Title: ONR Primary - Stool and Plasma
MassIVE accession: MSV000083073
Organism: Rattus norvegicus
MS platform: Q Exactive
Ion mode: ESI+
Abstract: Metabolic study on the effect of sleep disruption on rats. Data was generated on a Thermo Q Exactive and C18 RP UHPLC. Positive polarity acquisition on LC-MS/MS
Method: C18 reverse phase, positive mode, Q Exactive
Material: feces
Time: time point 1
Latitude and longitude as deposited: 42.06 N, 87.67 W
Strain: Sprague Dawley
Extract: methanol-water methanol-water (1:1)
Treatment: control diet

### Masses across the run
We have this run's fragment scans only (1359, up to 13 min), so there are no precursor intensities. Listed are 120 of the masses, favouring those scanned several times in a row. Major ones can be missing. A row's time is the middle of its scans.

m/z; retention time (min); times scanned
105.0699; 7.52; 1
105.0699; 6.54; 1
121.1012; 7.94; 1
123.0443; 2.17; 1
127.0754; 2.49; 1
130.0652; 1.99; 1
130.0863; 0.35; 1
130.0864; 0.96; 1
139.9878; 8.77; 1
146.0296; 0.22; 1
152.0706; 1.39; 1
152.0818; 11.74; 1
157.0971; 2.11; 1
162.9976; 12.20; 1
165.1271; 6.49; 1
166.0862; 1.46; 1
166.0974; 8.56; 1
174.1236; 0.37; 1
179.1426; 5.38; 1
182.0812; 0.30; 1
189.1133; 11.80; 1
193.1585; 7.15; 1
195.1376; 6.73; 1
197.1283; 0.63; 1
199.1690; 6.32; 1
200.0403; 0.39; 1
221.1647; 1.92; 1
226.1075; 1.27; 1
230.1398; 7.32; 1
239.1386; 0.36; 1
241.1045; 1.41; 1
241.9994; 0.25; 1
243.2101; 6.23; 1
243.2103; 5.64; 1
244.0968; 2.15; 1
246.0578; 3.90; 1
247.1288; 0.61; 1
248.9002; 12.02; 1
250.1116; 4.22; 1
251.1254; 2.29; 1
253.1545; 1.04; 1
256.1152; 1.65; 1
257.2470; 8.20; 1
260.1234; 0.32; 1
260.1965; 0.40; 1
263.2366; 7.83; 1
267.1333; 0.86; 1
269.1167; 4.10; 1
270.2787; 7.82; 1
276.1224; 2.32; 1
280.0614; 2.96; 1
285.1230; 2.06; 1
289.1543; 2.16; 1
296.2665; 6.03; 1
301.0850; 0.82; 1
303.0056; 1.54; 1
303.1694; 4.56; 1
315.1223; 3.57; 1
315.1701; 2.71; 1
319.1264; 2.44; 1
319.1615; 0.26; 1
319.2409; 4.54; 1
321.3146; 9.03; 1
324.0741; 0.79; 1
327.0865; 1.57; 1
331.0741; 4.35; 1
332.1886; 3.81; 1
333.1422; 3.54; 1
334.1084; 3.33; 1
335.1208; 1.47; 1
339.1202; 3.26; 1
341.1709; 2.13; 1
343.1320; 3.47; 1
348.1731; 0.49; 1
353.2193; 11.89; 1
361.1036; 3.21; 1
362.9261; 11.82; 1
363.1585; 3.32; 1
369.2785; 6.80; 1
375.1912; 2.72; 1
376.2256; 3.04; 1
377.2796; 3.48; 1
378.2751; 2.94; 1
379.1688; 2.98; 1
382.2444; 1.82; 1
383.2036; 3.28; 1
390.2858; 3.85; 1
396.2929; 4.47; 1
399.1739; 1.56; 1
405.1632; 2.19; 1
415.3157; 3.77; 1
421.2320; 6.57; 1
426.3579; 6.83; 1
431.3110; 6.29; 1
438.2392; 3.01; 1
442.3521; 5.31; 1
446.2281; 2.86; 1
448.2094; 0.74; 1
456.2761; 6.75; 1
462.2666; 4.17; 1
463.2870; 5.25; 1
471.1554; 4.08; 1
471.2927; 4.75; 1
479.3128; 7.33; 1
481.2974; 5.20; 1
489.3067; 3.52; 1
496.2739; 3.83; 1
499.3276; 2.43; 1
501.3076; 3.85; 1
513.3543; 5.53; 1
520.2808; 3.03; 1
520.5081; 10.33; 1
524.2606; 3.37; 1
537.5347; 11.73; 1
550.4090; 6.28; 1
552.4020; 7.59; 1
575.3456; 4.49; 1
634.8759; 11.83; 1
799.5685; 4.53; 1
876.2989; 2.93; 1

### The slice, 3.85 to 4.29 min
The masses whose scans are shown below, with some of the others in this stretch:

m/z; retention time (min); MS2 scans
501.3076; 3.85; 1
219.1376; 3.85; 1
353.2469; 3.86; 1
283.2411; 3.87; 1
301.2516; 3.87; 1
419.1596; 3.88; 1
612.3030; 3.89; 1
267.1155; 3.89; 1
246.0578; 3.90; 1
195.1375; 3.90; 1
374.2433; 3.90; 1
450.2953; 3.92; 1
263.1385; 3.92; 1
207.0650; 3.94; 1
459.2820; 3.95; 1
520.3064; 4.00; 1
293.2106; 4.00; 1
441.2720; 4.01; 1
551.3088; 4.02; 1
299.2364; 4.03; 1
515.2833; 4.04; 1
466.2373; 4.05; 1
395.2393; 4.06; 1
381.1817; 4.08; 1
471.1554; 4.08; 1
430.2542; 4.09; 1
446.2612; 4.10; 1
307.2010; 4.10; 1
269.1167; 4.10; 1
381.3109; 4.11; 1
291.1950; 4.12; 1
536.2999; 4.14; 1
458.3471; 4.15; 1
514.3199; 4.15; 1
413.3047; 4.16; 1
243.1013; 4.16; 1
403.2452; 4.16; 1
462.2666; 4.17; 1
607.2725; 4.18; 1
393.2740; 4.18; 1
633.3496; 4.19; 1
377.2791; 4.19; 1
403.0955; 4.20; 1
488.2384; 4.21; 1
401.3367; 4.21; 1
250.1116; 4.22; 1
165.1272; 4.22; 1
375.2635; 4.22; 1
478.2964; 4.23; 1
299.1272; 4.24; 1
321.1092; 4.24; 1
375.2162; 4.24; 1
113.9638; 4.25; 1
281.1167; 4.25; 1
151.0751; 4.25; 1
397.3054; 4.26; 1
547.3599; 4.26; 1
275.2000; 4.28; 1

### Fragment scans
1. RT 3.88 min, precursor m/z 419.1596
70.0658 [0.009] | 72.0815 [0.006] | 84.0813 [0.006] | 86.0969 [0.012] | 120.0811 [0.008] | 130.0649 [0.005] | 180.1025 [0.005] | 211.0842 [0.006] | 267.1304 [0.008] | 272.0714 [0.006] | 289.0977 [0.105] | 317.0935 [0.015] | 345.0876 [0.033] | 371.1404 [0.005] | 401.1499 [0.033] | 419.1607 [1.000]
C19H28N2NaO5S+; most likely C19H28N2O5S as [M+Na]+. No structure assigned. Confidence 0.93.
Chance of each structure for C19H28N2O5S [M+Na]+: CC(C)(CO)C(O)C(=O)NCCC(=O)NCCSC(=O)Cc1ccccc1 (in silico) (0.21); something else (0.79)
Fragment ions: 70.0658 C4H8N+; 72.0815 C4H10N+; 84.0813 C5H10N+; 86.0969 C5H12N+; 120.0811 C8H10N+; 130.0649 C9H8N+; 180.1025 C10H14NO2+; 211.0842 C11H12N2NaO+; 272.0714 C13H15NNaO2S+; 289.0977 C13H18N2NaO2S+; 317.0935 C14H18N2NaO3S+; 345.0876 C15H18N2NaO4S+ (C4H10O lost); 371.1404 C18H24N2NaO3S+ (CH4O2 lost); 401.1499 C19H26N2NaO4S+ (H2O lost); 419.1607 precursor

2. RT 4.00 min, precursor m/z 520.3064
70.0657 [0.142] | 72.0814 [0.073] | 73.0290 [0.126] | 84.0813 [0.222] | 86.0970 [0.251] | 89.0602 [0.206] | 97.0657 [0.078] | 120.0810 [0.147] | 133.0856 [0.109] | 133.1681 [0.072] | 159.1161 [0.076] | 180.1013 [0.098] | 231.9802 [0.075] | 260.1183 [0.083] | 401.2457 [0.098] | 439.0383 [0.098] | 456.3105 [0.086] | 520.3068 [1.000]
Ion formula probably C27H47NNaO5S+. This scan alone may not settle the call. Confidence 0.58.
Fragment ions: 70.0657 C4H8N+; 72.0814 C4H10N+; 73.0290 C3H5O2+; 84.0813 C5H10N+; 86.0970 C5H12N+; 97.0657 C6H9O+; 120.0810 C8H10N+; 159.1161 C12H15+; 180.1013 C10H14NO2+; 456.3105 C26H43NNaO4+ (CH4OS lost); 520.3068 precursor

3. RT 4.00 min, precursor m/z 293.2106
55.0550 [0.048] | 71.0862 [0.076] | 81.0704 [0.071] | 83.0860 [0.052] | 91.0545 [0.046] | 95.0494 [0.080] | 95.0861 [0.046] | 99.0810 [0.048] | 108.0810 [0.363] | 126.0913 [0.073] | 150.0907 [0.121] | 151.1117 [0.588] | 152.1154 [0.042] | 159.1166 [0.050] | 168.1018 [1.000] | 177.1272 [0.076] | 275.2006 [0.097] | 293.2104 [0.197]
Composition C18H29O3+; not identified further. Much of the strong signal is not assigned to this ion.

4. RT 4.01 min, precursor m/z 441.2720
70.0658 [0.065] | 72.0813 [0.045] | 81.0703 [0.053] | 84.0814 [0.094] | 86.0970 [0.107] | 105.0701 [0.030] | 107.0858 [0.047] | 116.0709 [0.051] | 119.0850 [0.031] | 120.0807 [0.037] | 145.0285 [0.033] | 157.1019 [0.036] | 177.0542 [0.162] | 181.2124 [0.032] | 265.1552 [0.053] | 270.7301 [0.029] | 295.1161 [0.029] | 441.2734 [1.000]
Ion formula probably C24H38N2NaO4+. This scan alone may not settle the call. Confidence 0.73.
Chance of each structure for C24H38N2O4 [M+Na]+: CCCCCCCCCC(=O)NCCCCNC(=O)C=Cc1ccc(O)c(OC)c1 (in silico) (0.12); something else (0.88)
Fragment ions: 70.0658 C4H8N+; 72.0813 C4H10N+; 81.0703 C6H9+; 84.0814 C5H10N+; 86.0970 C5H12N+; 105.0701 C8H9+; 107.0858 C8H11+; 116.0709 C5H10NO2+; 119.0850 C9H11+; 120.0807 C8H10N+; 145.0285 C9H5O2+; 157.1019 C12H13+; 177.0542 C10H9O3+; 265.1552 C14H21N2O3+; 441.2734 precursor

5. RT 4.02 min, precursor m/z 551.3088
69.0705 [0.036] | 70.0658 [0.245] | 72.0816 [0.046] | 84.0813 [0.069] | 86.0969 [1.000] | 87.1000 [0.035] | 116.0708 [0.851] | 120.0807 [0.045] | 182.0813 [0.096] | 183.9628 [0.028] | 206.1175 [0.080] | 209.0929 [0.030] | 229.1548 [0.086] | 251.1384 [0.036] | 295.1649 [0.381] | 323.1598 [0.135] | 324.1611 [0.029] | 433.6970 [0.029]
Small ions: 116.0708 C5H10NO2+, 86.0969 C5H12N+, 84.0813 C5H10N+, 70.0658 C4H8N+. Often a marker: 86.0969 (leucine or isoleucine immonium), 70.0658 (proline immonium); isomers are possible.

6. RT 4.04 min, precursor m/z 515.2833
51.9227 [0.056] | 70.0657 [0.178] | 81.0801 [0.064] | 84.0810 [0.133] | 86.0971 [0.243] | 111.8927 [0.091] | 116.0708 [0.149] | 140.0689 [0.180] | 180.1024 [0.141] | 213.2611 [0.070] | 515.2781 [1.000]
Small ions: 116.0708 C5H10NO2+, 86.0971 C5H12N+, 84.0810 C5H10N+, 70.0657 C4H8N+. Often a marker: 86.0971 (leucine or isoleucine immonium), 84.0810 (lysine or pipecolate immonium), 70.0657 (proline immonium); isomers are possible.

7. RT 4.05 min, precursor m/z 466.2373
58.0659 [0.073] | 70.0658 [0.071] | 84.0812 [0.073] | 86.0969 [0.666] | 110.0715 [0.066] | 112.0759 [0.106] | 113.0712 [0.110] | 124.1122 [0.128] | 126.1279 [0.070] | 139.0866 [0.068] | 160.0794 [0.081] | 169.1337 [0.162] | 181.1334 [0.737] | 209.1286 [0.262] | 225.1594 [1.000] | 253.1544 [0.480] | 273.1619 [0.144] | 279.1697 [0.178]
Small ions: 169.1337 C9H17N2O+, 139.0866 C7H11N2O+, 126.1279 C8H16N+, 124.1122 C8H14N+, 113.0712 C5H9N2O+, 112.0759 C6H10NO+, 110.0715 C5H8N3+, 86.0969 C5H12N+, 84.0812 C5H10N+, 70.0658 C4H8N+. Often a marker: 86.0969 (leucine or isoleucine immonium); isomers are possible.

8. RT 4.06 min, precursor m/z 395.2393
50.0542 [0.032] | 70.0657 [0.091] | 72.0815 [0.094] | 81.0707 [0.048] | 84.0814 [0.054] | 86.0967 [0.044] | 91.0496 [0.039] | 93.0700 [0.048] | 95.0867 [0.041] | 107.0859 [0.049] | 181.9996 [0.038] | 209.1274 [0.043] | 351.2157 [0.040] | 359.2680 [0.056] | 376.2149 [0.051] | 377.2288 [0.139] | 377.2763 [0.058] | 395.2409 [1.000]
Precursor loses H2O to 377.2288. Small ions: 107.0859 C8H11+, 93.0700 C7H9+, 86.0967 C5H12N+, 84.0814 C5H10N+, 72.0815 C4H10N+, 70.0657 C4H8N+. Often a marker: 86.0967 (leucine or isoleucine immonium), 84.0814 (lysine or pipecolate immonium), 70.0657 (proline immonium); isomers are possible.

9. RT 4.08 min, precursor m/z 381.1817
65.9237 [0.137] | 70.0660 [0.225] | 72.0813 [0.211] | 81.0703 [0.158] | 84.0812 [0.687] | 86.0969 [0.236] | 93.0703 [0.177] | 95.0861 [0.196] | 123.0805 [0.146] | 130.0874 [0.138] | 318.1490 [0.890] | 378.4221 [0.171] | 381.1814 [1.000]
Small ions: 123.0805 C8H11O+, 95.0861 C7H11+, 93.0703 C7H9+, 86.0969 C5H12N+, 84.0812 C5H10N+, 81.0703 C6H9+, 72.0813 C4H10N+. Often a marker: 86.0969 (leucine or isoleucine immonium), 84.0812 (lysine or pipecolate immonium); isomers are possible. Tentative formulas, best first: C22H25N2O4+ 0.13.

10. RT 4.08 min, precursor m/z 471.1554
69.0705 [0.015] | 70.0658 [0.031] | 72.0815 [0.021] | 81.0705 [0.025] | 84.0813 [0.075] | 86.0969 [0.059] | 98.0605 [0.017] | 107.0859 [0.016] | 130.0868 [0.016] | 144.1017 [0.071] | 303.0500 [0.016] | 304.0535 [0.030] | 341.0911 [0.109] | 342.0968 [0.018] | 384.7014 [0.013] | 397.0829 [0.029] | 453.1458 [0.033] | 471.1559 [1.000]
Precursor loses H2O to 453.1458. Small ions: 130.0868 C6H12NO2+, 107.0859 C8H11+, 98.0605 C5H8NO+, 86.0969 C5H12N+, 84.0813 C5H10N+, 81.0705 C6H9+, 72.0815 C4H10N+, 70.0658 C4H8N+, 69.0705 C5H9+. Often a marker: 86.0969 (leucine or isoleucine immonium), 84.0813 (lysine or pipecolate immonium), 70.0658 (proline immonium); isomers are possible. Tentative formulas, best first: C27H23N2O6+ 0.35; C22H28N2NaO6S+ 0.10.

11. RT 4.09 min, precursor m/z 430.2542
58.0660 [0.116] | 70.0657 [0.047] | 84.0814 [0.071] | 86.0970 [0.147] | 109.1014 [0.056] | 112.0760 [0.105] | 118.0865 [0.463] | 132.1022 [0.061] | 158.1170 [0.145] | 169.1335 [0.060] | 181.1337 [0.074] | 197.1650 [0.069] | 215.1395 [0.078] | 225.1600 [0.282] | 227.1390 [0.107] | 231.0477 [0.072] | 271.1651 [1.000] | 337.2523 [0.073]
Small ions: 132.1022 C6H14NO2+, 118.0865 C5H12NO2+, 112.0760 C6H10NO+, 109.1014 C8H13+, 86.0970 C5H12N+, 84.0814 C5H10N+. Tentative formulas, best first: C20H36N3O7+ 0.32.

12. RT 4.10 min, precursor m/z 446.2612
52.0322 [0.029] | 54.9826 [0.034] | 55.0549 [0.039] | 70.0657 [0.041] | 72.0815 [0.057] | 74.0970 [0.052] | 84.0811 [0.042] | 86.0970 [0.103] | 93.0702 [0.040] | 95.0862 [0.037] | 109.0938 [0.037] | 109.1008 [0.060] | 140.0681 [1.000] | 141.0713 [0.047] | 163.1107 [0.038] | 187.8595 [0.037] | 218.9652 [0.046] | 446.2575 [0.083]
Small ions: 109.1008 C8H13+, 86.0970 C5H12N+, 74.0970 C4H12N+, 72.0815 C4H10N+.

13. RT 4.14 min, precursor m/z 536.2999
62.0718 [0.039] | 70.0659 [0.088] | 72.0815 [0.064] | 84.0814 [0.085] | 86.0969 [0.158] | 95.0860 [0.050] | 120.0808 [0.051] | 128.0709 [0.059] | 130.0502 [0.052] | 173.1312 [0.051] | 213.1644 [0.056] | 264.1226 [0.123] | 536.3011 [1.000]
Tentative formulas, best first: C32H42NO6+ 0.84. Assuming C32H42NO6+: assigned ions: 264.1226 C14H18NO4+, 213.1644 C16H21+, 130.0502 C5H8NO3+, 128.0709 C6H10NO2+, 120.0808 C8H10N+, 95.0860 C7H11+, 86.0969 C5H12N+, 84.0814 C5H10N+, 72.0815 C4H10N+, 70.0659 C4H8N+.

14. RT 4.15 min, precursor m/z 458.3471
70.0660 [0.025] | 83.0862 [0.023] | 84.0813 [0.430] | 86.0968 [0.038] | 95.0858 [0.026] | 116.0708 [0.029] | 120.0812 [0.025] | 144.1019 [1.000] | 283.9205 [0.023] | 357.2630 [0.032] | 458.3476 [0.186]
Tentative formulas, best first: C25H48NO6+ 0.83. Assuming C25H48NO6+: assigned ions: 144.1019 C7H14NO2+, 84.0813 C5H10N+.

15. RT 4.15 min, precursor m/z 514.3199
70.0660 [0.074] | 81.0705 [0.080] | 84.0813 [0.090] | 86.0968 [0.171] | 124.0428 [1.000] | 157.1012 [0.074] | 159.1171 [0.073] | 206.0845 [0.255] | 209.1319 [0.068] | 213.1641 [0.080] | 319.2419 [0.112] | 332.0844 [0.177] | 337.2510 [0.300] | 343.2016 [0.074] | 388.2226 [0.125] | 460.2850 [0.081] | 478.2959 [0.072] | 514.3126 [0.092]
Tentatively CC(CCC(=O)NCCS(C)(=O)=O)C1CCC2C3C(O)CC4CC(O)CCC4(C)C3CC(O)C12C or a related isomer (C27H47NO6S, [M+H]+). Confidence 0.51. Likely class: Steroids and steroid derivatives.
Chance of each structure for C27H47NO6S [M+H]+: CC(CCC(=O)NCCS(C)(=O)=O)C1CCC2C3C(O)CC4CC(O)CCC4(C)C3CC(O)C12C (0.25); CC(CCC(=O)NCCS(C)(=O)=O)C1CCC2C3C(O)C(O)C4CC(O)CCC4(C)C3CCC12C (in silico) (0.06); something else (0.69)
Fragment ions: 70.0660 C4H8N+; 81.0705 C6H9+; 84.0813 C5H10N+; 86.0968 C5H12N+; 124.0428 C3H10NO2S+; 157.1012 C12H13+; 159.1171 C12H15+; 206.0845 C8H16NO3S+; 209.1319 C16H17+; 213.1641 C16H21+; 319.2419 C24H31+

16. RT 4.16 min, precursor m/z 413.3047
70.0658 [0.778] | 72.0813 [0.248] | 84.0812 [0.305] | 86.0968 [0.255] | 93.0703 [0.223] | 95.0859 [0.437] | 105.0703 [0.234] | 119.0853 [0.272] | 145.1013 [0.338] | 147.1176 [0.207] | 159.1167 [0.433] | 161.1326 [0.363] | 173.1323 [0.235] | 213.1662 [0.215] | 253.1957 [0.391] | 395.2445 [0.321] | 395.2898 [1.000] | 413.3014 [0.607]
Small ions: 173.1323 C13H17+, 161.1326 C12H17+, 159.1167 C12H15+, 147.1176 C11H15+, 145.1013 C11H13+, 119.0853 C9H11+, 105.0703 C8H9+, 95.0859 C7H11+, 93.0703 C7H9+, 86.0968 C5H12N+, 84.0812 C5H10N+, 72.0813 C4H10N+, 70.0658 C4H8N+. Often a marker: 86.0968 (leucine or isoleucine immonium), 84.0812 (lysine or pipecolate immonium), 70.0658 (proline immonium); isomers are possible.

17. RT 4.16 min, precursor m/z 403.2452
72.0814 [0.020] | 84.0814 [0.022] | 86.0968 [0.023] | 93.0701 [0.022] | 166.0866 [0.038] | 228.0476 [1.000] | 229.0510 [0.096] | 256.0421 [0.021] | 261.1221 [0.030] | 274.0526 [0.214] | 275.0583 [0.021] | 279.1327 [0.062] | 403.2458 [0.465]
Ion formula probably C22H36NaO5+. This scan alone may not settle the call. Much of the strong signal is not assigned to this ion.

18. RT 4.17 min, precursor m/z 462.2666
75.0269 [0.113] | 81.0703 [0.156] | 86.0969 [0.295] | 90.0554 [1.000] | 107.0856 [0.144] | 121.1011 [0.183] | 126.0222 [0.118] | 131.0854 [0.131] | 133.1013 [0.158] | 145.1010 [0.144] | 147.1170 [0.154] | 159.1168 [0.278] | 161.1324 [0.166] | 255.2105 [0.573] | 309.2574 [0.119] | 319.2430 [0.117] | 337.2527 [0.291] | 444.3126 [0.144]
Ion formula probably C26H40NO4S+. Confidence 0.56.
Chance of each structure for C26H36O4S [M+NH4]+: Cc1ccc(S(=O)(=O)OC2CCC3(C)C(CCC4C5CCC(=O)C5(C)CCC43)C2)cc1 (0.15); something else (0.85)
Fragment ions: 75.0269 C3H7S+; 81.0703 C6H9+; 86.0969 C5H12N+; 90.0554 C3H8NO2+; 107.0856 C8H11+; 121.1011 C9H13+; 126.0222 C2H8NO3S+; 131.0854 C10H11+; 133.1013 C10H13+; 145.1010 C11H13+; 147.1170 C11H15+; 159.1168 C12H15+; 161.1324 C12H17+; 255.2105 C19H27+; 309.2574 C23H33+; 319.2430 C24H31+; 337.2527 C24H33O+

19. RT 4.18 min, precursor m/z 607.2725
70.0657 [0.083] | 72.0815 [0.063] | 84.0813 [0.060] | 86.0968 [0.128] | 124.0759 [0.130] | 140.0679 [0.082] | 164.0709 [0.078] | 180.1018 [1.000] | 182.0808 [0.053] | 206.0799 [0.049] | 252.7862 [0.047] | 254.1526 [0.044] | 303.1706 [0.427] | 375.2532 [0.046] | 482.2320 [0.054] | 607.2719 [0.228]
Ion formula probably C30H40N4NaO8+. Another ion of the same compound would help confirm this. Confidence 0.70.
Fragment ions: 70.0657 C4H8N+; 72.0815 C4H10N+; 84.0813 C5H10N+; 86.0968 C5H12N+; 124.0759 C7H10NO+; 140.0679 C5H11NNaO2+; 164.0709 C9H10NO2+; 180.1018 C10H14NO2+; 182.0808 C9H12NO3+; 254.1526 C15H21NNaO+; 303.1706 C17H23N2O3+; 607.2719 precursor

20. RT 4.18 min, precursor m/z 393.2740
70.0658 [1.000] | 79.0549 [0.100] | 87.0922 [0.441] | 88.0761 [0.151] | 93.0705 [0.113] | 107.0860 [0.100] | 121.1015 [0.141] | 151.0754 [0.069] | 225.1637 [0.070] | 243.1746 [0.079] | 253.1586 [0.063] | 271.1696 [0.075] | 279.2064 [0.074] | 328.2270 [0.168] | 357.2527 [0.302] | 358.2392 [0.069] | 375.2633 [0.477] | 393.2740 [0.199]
C22H37N2O4+; most likely C22H36N2O4 as [M+H]+. No structure assigned. Confidence 0.84.
Fragment ions: 70.0658 C4H8N+; 79.0549 C6H7+; 87.0922 C4H11N2+; 88.0761 C4H10NO+; 93.0705 C7H9+; 107.0860 C8H11+; 121.1015 C9H13+; 151.0754 C9H11O2+; 243.1746 C17H23O+; 279.2064 C16H27N2O2+; 328.2270 C21H30NO2+; 358.2392 C22H32NO3+ (H2O + NH3 lost); 375.2633 C22H35N2O3+ (H2O lost); 393.2740 precursor

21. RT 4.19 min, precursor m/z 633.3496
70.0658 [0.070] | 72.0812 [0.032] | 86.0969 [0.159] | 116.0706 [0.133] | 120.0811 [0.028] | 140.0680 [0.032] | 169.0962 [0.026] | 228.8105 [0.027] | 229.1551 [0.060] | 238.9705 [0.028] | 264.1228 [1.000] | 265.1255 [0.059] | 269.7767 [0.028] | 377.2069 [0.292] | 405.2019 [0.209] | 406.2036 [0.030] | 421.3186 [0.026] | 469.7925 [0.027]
Small ions: 116.0706 C5H10NO2+, 86.0969 C5H12N+, 70.0658 C4H8N+. Often a marker: 86.0969 (leucine or isoleucine immonium); isomers are possible.

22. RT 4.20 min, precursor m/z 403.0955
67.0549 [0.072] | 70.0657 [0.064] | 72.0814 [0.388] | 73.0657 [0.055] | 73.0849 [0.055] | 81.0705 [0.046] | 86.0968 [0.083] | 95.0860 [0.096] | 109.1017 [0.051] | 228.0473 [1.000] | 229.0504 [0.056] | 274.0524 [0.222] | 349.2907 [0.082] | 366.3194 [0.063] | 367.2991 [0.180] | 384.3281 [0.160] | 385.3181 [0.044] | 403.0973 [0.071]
Small ions: 109.1017 C8H13+, 95.0860 C7H11+, 86.0968 C5H12N+, 72.0814 C4H10N+, 70.0657 C4H8N+, 67.0549 C5H7+. Tentative formulas, best first: C19H19N2O6S+ 0.26.

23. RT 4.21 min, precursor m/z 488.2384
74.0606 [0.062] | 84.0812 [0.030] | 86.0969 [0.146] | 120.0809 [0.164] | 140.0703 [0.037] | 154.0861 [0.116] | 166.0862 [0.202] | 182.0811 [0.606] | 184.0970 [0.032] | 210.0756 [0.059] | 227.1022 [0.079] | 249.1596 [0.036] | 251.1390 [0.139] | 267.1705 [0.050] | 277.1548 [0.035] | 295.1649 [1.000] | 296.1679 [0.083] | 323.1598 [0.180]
Small ions: 120.0809 C8H10N+, 86.0969 C5H12N+, 74.0606 C3H8NO+. Often a marker: 120.0809 (phenylalanine immonium); isomers are possible. Tentative formulas, best first: C25H34N3O7+ 0.39.

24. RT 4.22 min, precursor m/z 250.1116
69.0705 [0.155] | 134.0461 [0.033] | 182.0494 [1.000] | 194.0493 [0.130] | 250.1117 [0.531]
[M+H]+ of C11H15N5S; best candidate, uncertain: N-(3-methylbut-2-enyl)-2-methylsulfanyl-7H-purin-6-amine, CSc1nc(NCC=C(C)C)c2[nH]cnc2n1. Confidence 0.62.
Chance of each structure for C11H15N5S [M+H]+: N-(3-methylbut-2-enyl)-2-methylsulfanyl-7H-purin-6-amine, CSc1nc(NCC=C(C)C)c2[nH]cnc2n1 (0.62); something else (0.38)
Fragment ions: 69.0705 C5H9+; 182.0494 C6H8N5S+ (C5H8 lost); 194.0493 C7H8N5S+ (C4H8 lost); 250.1117 precursor

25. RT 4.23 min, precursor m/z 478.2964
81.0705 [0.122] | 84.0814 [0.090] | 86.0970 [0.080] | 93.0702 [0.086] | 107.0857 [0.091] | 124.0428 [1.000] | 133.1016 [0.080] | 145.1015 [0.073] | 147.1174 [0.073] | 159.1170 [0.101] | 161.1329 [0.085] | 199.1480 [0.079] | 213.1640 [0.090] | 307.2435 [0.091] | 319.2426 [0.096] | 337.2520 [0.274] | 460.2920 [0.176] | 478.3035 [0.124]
Ion formula probably C27H44NO4S+. Confidence 0.85.
Fragment ions: 81.0705 C6H9+; 84.0814 C5H10N+; 86.0970 C5H12N+; 93.0702 C7H9+; 107.0857 C8H11+; 124.0428 C3H10NO2S+; 133.1016 C10H13+; 145.1015 C11H13+; 147.1174 C11H15+; 159.1170 C12H15+; 161.1329 C12H17+; 199.1480 C15H19+; 213.1640 C16H21+; 307.2435 C23H31+; 319.2426 C24H31+; 337.2520 C24H33O+; 478.3035 precursor

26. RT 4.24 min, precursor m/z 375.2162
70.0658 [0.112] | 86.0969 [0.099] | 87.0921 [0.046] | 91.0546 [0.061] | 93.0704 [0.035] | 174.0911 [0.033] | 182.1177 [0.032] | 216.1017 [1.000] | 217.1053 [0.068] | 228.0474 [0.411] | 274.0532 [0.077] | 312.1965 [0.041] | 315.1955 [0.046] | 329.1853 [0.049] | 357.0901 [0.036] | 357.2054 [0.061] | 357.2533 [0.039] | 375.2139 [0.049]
Small ions: 91.0546 C7H7+, 86.0969 C5H12N+, 70.0658 C4H8N+.

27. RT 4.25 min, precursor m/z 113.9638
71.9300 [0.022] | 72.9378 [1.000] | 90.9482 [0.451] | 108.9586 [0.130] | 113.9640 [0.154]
Likely iron adduct ion: FeC2H4NO+. Confidence 0.97.

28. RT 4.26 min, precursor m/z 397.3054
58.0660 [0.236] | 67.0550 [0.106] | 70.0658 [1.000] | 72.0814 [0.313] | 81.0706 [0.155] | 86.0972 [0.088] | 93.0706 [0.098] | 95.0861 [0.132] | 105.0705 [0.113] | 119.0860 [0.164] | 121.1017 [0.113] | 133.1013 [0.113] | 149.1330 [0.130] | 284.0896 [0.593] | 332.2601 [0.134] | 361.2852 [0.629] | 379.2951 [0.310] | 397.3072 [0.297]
C22H41N2O4+; most likely C22H40N2O4 as [M+H]+. No structure assigned. Confidence 0.73.
Fragment ions: 58.0660 C3H8N+; 67.0550 C5H7+; 70.0658 C4H8N+; 72.0814 C4H10N+; 81.0706 C6H9+; 86.0972 C5H12N+; 93.0706 C7H9+; 95.0861 C7H11+; 105.0705 C8H9+; 119.0860 C9H11+; 121.1017 C9H13+; 133.1013 C10H13+; 149.1330 C11H17+; 332.2601 C21H34NO2+; 361.2852 C22H37N2O2+ (2 H2O lost); 379.2951 C22H39N2O3+ (H2O lost); 397.3072 precursor

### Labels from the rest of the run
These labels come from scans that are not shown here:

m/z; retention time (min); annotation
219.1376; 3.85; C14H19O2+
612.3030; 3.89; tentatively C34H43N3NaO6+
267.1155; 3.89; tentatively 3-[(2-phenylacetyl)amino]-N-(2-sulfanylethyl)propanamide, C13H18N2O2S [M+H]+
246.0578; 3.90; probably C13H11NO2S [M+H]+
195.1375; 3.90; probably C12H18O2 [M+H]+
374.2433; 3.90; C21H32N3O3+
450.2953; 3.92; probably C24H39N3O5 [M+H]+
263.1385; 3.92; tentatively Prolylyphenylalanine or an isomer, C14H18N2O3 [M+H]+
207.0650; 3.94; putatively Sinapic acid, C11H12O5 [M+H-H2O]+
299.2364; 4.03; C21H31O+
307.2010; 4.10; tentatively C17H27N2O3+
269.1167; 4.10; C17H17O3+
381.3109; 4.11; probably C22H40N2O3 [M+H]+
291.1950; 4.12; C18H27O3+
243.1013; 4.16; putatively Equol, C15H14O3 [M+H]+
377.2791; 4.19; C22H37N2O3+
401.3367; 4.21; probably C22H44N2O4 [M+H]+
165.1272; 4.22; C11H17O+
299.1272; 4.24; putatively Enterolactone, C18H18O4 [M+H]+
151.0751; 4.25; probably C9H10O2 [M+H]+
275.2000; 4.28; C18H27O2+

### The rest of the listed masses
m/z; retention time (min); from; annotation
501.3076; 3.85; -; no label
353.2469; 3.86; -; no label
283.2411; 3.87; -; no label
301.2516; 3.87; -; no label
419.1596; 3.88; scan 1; probably C19H28N2O5S [M+Na]+
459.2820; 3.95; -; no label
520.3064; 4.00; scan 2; tentatively C27H47NNaO5S+
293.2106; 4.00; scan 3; probably C18H29O3+ (the spectrum may be mixed)
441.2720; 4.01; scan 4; tentatively C24H38N2NaO4+
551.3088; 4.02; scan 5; no label
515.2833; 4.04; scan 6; no label
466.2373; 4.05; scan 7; no label
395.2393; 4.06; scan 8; no label
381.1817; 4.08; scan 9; no label
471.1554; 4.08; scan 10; no label
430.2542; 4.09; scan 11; no label
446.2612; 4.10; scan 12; no label
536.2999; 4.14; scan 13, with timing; probably [M+Na]+ of the molecule that gives 514.3199 (C27H47NO6S)
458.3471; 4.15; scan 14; no label
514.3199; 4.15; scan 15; tentatively CC(CCC(=O)NCCS(C)(=O)=O)C1CCC2C3C(O)CC4CC(O)CCC4(C)C3CC(O)C12C or an isomer, C27H47NO6S [M+H]+
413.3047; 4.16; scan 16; no label
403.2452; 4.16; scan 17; tentatively C22H36NaO5+ (the spectrum may be mixed)
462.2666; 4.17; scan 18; tentatively C26H40NO4S+
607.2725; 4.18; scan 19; tentatively C30H40N4NaO8+
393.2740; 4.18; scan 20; probably C22H36N2O4 [M+H]+
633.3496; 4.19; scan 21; no label
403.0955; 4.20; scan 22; no label
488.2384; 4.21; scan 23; no label
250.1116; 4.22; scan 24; tentatively N-(3-methylbut-2-enyl)-2-methylsulfanyl-7H-purin-6-amine, C11H15N5S [M+H]+
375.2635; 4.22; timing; probably [M+H-H2O]+ of the molecule that gives 393.2740 (C22H36N2O4)
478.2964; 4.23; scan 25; tentatively C27H44NO4S+
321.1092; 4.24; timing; probably [M+Na]+ of the molecule that gives 299.1272 (putatively Enterolactone)
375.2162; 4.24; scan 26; no label
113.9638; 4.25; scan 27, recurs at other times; probably an iron adduct ion (perhaps background, or a peak's tail)
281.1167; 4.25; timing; probably [M+H-H2O]+ of the molecule that gives 299.1272 (putatively Enterolactone)
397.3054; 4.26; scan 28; probably C22H40N2O4 [M+H]+
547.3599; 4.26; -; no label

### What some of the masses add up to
- At 4.15 min, 2 masses probably come from one molecule, tentatively CC(CCC(=O)NCCS(C)(=O)=O)C1CCC2C3C(O)CC4CC(O)CCC4(C)C3CC(O)C12C or an isomer (C27H47NO6S): 514.3199 [M+H]+ and 536.2999 [M+Na]+.
- At 4.18 min, 2 masses probably come from one molecule, C22H36N2O4: 393.2740 [M+H]+ and 375.2635 [M+H-H2O]+.
- At 4.24 min, 3 masses probably come from one molecule, putatively Enterolactone (C18H18O4): 299.1272 [M+H]+, 321.1092 [M+Na]+ and 281.1167 [M+H-H2O]+.